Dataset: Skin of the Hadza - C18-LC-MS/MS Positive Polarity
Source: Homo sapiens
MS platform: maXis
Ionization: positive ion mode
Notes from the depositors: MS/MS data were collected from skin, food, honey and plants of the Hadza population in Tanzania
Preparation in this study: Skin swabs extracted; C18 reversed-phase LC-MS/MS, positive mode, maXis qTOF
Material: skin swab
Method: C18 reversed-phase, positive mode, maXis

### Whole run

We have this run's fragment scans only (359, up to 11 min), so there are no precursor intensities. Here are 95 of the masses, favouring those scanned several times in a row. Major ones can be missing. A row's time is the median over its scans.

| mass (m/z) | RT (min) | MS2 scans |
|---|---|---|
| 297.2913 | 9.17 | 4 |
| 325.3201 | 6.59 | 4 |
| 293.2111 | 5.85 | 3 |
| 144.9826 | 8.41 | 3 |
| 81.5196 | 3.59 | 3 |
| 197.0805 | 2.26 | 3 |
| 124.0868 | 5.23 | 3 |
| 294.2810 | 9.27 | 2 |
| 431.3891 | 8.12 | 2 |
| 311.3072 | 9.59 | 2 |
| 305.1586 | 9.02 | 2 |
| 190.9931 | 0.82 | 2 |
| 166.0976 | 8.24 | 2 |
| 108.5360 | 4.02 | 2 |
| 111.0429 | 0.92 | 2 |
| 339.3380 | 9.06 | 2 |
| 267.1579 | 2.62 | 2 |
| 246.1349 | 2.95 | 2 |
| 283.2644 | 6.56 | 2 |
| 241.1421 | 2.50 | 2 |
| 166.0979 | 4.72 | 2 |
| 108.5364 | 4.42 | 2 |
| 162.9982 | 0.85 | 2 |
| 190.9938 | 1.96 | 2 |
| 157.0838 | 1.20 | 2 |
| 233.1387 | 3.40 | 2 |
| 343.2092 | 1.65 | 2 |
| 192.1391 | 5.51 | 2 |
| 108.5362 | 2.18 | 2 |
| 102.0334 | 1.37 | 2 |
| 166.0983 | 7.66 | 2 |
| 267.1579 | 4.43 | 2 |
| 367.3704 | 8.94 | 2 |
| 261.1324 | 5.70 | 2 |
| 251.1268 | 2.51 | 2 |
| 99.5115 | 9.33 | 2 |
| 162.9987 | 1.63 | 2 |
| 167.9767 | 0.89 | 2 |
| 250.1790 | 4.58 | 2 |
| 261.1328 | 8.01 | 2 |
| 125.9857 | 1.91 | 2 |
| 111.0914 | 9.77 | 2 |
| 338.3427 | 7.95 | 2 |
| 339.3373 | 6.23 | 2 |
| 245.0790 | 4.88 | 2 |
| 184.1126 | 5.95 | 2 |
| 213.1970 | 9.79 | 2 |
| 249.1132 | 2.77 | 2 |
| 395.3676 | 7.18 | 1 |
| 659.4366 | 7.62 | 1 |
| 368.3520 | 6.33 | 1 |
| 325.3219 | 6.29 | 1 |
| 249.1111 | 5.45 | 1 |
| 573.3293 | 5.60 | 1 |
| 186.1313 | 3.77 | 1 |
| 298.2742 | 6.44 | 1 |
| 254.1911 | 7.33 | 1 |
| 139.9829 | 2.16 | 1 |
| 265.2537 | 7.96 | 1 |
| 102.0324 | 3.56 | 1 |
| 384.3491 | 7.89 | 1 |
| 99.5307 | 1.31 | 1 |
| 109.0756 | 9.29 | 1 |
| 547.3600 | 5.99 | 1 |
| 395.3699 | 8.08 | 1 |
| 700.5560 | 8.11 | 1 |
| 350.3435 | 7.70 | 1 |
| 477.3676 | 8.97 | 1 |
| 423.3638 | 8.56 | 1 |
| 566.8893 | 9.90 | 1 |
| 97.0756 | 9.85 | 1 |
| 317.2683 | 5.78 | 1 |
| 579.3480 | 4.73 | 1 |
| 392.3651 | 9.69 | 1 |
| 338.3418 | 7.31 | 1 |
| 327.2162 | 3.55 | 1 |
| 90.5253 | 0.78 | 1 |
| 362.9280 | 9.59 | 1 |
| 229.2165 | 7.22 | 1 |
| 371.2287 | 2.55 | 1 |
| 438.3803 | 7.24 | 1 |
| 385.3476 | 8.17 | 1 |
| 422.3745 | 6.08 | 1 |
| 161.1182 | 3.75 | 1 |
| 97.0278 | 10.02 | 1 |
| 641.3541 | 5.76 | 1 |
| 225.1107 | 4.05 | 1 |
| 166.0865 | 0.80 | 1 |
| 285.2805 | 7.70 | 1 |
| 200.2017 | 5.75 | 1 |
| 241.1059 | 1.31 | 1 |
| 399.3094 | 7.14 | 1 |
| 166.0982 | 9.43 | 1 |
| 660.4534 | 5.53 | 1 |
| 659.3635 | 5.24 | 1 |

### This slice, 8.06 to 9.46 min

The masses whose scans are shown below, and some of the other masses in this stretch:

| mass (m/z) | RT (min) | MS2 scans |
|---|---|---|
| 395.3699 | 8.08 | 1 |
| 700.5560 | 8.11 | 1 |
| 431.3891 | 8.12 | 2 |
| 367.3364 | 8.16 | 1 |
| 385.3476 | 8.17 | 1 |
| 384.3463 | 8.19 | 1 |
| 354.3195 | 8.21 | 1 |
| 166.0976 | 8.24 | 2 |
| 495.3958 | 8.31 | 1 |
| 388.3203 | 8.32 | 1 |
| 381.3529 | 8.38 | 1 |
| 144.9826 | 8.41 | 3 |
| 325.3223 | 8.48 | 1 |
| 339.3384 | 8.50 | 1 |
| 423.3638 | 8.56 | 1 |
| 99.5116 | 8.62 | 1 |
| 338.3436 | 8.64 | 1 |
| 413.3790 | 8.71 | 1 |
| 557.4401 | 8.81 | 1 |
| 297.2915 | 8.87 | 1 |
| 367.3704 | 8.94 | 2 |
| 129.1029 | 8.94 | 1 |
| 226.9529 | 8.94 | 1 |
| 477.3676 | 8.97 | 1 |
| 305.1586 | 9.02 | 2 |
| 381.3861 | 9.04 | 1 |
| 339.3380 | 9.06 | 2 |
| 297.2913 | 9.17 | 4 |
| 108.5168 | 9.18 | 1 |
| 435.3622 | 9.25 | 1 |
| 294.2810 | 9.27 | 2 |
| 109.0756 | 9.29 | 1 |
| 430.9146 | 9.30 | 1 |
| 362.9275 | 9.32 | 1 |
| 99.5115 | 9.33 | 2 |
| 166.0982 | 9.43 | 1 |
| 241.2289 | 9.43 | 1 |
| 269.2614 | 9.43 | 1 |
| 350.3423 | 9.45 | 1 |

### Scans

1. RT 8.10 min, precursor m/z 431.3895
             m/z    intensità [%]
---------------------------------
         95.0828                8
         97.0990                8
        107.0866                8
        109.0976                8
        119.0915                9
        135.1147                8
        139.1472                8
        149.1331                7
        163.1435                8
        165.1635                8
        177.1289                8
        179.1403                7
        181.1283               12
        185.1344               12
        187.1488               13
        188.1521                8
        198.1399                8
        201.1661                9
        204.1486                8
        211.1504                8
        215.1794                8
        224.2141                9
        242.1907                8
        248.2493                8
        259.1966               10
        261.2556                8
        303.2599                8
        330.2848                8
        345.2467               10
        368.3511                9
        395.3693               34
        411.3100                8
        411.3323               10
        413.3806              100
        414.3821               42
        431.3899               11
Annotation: Composition C29H51O2+; not identified further. Confidence 0.97.
Peak formulas, by exact mass: m/z 431.3899 C29H51O2+ precursor; m/z 413.3806 C29H49O+; m/z 395.3693 C29H47+; m/z 215.1794 C16H23+; m/z 211.1504 C16H19+; m/z 201.1661 C15H21+; m/z 187.1488 C14H19+; m/z 185.1344 C14H17+; m/z 177.1289 C12H17O+; m/z 165.1635 C12H21+; m/z 149.1331 C11H17+; m/z 139.1472 C10H19+; m/z 107.0866 C8H11+

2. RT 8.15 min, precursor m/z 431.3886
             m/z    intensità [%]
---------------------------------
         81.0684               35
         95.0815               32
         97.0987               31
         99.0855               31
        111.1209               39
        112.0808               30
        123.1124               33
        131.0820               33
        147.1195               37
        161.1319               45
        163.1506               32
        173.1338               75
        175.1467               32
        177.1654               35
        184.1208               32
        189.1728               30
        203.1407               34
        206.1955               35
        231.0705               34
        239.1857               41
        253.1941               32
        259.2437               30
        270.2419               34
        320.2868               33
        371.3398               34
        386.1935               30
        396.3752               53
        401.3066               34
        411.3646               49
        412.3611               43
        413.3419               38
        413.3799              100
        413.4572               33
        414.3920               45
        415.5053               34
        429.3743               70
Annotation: Composition C29H51O2+; not identified further. Some main peaks are unassigned, so the spectrum may be mixed.

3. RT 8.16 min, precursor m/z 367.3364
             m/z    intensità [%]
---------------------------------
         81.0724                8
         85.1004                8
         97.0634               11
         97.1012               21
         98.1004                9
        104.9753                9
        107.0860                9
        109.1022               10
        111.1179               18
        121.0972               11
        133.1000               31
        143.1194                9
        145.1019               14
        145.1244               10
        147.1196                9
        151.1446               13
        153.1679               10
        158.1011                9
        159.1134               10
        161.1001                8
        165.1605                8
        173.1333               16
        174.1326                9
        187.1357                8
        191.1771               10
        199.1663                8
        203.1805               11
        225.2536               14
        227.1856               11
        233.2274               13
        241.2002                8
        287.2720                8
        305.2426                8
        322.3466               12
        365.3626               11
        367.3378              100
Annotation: Tentative composition C27H43+. Another ion of the same compound would help confirm this.

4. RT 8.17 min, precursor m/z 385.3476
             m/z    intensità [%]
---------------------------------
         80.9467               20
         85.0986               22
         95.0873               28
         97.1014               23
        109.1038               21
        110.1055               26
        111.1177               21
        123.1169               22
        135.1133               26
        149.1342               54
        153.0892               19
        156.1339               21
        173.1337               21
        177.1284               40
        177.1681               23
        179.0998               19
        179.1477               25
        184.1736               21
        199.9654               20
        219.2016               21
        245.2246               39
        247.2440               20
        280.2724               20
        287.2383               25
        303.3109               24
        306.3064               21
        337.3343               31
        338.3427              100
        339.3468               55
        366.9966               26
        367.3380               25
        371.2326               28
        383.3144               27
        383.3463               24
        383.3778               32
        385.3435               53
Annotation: Precursor loses H2O to 367.3380. By mass alone: 173.1337 C13H17+, 149.1342 C11H17+, 111.1177 C8H15+, 97.1014 C7H13+.

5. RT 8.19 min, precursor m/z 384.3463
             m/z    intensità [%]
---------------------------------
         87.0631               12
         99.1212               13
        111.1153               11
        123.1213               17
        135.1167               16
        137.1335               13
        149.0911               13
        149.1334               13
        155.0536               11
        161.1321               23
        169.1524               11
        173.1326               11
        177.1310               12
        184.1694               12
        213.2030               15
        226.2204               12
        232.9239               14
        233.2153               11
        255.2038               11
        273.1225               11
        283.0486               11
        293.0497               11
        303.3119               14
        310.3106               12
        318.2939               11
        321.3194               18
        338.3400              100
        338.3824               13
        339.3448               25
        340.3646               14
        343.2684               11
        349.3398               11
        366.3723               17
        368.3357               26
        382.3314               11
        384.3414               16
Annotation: Tentative composition C23H46NO3+. A better scan would help confirm this. Some main peaks are unassigned, so the spectrum may be mixed.

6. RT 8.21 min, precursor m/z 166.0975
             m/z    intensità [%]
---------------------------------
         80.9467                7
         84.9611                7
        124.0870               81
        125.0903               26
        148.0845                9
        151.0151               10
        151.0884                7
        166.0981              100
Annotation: Ion C8H12N3O+, likely [M+H]+ of C8H11N3O; structure open. A better scan would help confirm this. Confidence 0.83.
Peak formulas, by exact mass: m/z 166.0981 C8H12N3O+ precursor; m/z 124.0870 C6H10N3+
Possible structures for C8H11N3O [M+H]+ (probability): CC(=O)Nc1cnc(C)nc1C (in silico): 0.06; N-(2,5-dimethylpyrimidin-4-yl)acetamide, CC(=O)Nc1nc(C)ncc1C (in silico): 0.05; N-(4,6-dimethylpyrimidin-2-yl)acetamide, CC(=O)Nc1nc(C)cc(C)n1: 0.05; 1-(4,6-dimethyl-1,3,5-triazin-2-yl)propan-2-one, CC(=O)Cc1nc(C)nc(C)n1: 0.05; not listed: 0.79

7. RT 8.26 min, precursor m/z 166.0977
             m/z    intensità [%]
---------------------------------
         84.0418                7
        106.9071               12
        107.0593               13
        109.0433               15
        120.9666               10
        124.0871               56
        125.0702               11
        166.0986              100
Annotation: Tentative composition C8H12N3O+. Confidence 0.65.
Peak formulas, by exact mass: m/z 166.0986 C8H12N3O+ precursor; m/z 125.0702 C6H9N2O+; m/z 124.0871 C6H10N3+; m/z 107.0593 C6H7N2+

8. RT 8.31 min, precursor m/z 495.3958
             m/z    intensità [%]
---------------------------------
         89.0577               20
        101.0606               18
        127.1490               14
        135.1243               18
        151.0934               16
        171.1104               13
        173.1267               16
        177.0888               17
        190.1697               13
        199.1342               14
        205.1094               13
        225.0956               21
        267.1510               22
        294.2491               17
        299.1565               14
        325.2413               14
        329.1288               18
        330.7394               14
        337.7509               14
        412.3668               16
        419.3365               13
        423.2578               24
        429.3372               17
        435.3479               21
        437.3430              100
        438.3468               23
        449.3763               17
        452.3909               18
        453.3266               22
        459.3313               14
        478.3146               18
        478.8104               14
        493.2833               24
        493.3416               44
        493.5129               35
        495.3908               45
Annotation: Precursor loses HNCO to 452.3909. By mass alone: 127.1490 C9H19+.

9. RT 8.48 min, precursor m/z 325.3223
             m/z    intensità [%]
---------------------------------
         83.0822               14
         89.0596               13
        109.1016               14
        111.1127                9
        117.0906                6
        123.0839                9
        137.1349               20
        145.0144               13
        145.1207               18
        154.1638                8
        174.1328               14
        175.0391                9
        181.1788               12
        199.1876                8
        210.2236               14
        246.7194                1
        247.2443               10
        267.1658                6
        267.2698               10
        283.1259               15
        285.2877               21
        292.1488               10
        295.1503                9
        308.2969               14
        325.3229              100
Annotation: Precursor loses NH3 to 308.2969. By mass alone: 109.1016 C8H13+, 89.0596 C4H9O2+. Commonly read as 89.0596 (polyethylene glycol unit), though other structures fit.

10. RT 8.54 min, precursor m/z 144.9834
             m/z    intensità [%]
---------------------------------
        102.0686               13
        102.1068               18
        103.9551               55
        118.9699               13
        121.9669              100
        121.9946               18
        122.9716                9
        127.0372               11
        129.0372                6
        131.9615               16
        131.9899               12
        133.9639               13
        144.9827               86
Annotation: Reads as iron adduct ion (FeC3H7NO2+). Confidence 0.95.

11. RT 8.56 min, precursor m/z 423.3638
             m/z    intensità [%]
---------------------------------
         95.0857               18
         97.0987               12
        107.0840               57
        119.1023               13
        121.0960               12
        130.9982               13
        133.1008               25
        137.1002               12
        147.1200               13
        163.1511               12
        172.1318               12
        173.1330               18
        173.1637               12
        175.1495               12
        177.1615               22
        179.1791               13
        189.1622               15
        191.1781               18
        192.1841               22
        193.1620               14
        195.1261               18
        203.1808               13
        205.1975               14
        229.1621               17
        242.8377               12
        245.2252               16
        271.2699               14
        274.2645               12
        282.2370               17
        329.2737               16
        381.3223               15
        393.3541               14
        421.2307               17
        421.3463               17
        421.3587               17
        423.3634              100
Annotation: Tentative composition C30H47O+. This spectrum alone may not be enough to confirm it.

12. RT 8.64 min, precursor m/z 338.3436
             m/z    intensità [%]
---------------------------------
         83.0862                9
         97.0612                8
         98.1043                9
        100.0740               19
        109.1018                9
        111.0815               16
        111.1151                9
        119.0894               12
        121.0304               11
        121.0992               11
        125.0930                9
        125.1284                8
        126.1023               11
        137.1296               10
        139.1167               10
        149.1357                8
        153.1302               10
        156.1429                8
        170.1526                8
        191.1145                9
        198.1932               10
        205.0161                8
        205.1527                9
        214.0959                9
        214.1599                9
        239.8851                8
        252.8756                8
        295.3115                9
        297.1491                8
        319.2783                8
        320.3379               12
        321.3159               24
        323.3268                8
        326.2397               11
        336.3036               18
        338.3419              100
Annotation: Tentative composition C22H44NO+.

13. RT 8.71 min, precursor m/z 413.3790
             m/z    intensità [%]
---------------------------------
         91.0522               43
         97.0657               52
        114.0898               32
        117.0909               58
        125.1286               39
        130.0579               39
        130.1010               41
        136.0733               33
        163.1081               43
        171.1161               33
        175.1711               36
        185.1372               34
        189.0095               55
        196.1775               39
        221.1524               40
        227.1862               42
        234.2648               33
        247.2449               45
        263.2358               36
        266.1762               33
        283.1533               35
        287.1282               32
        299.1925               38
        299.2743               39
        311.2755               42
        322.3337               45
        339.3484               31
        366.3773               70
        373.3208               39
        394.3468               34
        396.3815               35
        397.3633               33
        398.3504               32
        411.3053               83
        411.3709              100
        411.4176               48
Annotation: Tentative composition C29H49O+. Some main peaks are unassigned, so the spectrum may be mixed.

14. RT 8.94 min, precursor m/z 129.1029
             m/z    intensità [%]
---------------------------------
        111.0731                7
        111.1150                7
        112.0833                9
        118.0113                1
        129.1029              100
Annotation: Ion C6H13N2O+, likely [M+H]+ of C6H12N2O; structure open.

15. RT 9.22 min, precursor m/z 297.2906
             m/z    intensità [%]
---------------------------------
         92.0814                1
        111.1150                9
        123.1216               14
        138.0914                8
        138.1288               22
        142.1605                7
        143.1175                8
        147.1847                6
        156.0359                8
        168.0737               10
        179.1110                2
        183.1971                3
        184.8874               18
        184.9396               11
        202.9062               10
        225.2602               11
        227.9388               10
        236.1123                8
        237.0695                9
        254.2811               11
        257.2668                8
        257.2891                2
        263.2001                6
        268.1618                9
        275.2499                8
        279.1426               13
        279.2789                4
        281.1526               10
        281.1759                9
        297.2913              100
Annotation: Tentative composition C18H37N2O+.

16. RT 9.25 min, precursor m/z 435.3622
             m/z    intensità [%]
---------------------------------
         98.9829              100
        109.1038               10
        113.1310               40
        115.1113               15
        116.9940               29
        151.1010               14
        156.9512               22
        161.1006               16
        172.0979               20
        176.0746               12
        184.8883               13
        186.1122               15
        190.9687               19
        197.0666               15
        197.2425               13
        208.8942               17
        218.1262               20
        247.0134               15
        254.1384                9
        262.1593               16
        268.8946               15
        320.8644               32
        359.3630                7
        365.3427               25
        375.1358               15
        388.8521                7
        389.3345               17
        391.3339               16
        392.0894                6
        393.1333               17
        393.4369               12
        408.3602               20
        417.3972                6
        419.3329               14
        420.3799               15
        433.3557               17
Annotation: Tentative composition C24H52O4P+. Some main peaks are unassigned, so the spectrum may be mixed.

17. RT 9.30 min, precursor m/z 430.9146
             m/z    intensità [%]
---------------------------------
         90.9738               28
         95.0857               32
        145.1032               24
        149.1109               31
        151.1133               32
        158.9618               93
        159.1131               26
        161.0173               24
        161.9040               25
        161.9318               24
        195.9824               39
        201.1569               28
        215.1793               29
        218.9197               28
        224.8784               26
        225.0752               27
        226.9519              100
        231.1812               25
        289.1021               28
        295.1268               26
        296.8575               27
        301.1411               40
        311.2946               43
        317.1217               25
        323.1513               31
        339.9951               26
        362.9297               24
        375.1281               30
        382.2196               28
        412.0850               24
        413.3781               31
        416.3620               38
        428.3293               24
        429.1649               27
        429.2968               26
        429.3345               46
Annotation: By mass alone: 151.1133 C10H15O+, 95.0857 C7H11+.

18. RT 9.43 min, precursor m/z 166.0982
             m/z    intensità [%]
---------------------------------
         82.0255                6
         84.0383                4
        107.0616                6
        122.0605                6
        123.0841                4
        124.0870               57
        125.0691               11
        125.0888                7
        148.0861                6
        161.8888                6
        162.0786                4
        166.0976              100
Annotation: Ion C8H12N3O+, likely [M+H]+ of C8H11N3O; structure open. A better scan would help confirm this. Confidence 0.79.
Peak formulas, by exact mass: m/z 166.0976 C8H12N3O+ precursor; m/z 148.0861 C8H10N3+; m/z 124.0870 C6H10N3+; m/z 122.0605 C7H8NO+; m/z 107.0616 C6H7N2+
Possible structures for C8H11N3O [M+H]+ (probability): N-(2,5-dimethylpyrimidin-4-yl)acetamide, CC(=O)Nc1nc(C)ncc1C (in silico): 0.07; CC(=O)Nc1cnc(C)nc1C (in silico): 0.03; CC(=O)Nc1nc(C)cnc1C (in silico): 0.03; not listed: 0.87

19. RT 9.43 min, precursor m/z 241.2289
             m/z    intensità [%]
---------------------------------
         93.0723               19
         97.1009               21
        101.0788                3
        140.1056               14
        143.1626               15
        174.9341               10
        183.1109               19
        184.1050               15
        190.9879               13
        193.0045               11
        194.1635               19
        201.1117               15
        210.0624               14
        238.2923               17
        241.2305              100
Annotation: Tentative composition C14H29N2O+. A better scan would help confirm this.

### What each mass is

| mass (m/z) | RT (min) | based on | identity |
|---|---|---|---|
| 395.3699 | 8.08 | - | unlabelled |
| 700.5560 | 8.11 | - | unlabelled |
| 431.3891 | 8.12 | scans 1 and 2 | C29H51O2+ |
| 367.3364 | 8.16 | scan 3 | tentatively C27H43+ |
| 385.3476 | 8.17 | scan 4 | unlabelled |
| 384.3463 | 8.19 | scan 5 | tentatively C23H46NO3+ (the spectrum may be mixed) |
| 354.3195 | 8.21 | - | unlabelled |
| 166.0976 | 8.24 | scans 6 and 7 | probably C8H11N3O [M+H]+ |
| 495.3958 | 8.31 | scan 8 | unlabelled |
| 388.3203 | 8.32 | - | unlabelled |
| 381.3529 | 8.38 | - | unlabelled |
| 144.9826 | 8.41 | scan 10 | probably an iron adduct ion |
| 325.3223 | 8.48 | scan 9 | unlabelled |
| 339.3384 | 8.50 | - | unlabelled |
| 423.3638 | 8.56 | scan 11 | tentatively C30H47O+ |
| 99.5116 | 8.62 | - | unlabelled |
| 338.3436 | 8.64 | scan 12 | tentatively C22H44NO+ |
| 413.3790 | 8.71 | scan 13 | tentatively C29H49O+ (the spectrum may be mixed) |
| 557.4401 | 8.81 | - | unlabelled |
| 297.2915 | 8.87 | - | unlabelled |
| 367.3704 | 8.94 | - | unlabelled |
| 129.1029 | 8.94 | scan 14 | probably C6H12N2O [M+H]+ |
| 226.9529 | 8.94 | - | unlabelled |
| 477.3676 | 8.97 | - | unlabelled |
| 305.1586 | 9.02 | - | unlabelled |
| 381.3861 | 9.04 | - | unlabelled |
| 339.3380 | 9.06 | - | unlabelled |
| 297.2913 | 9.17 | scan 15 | tentatively C18H37N2O+ |
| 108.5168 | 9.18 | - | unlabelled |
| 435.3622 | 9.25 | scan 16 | tentatively C24H52O4P+ (the spectrum may be mixed) |
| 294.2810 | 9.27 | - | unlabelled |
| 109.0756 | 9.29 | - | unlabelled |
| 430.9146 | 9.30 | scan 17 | unlabelled |
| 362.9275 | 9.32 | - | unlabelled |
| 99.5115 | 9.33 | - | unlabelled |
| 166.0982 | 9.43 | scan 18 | probably C8H11N3O [M+H]+ |
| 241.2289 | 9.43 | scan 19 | tentatively C14H29N2O+ |
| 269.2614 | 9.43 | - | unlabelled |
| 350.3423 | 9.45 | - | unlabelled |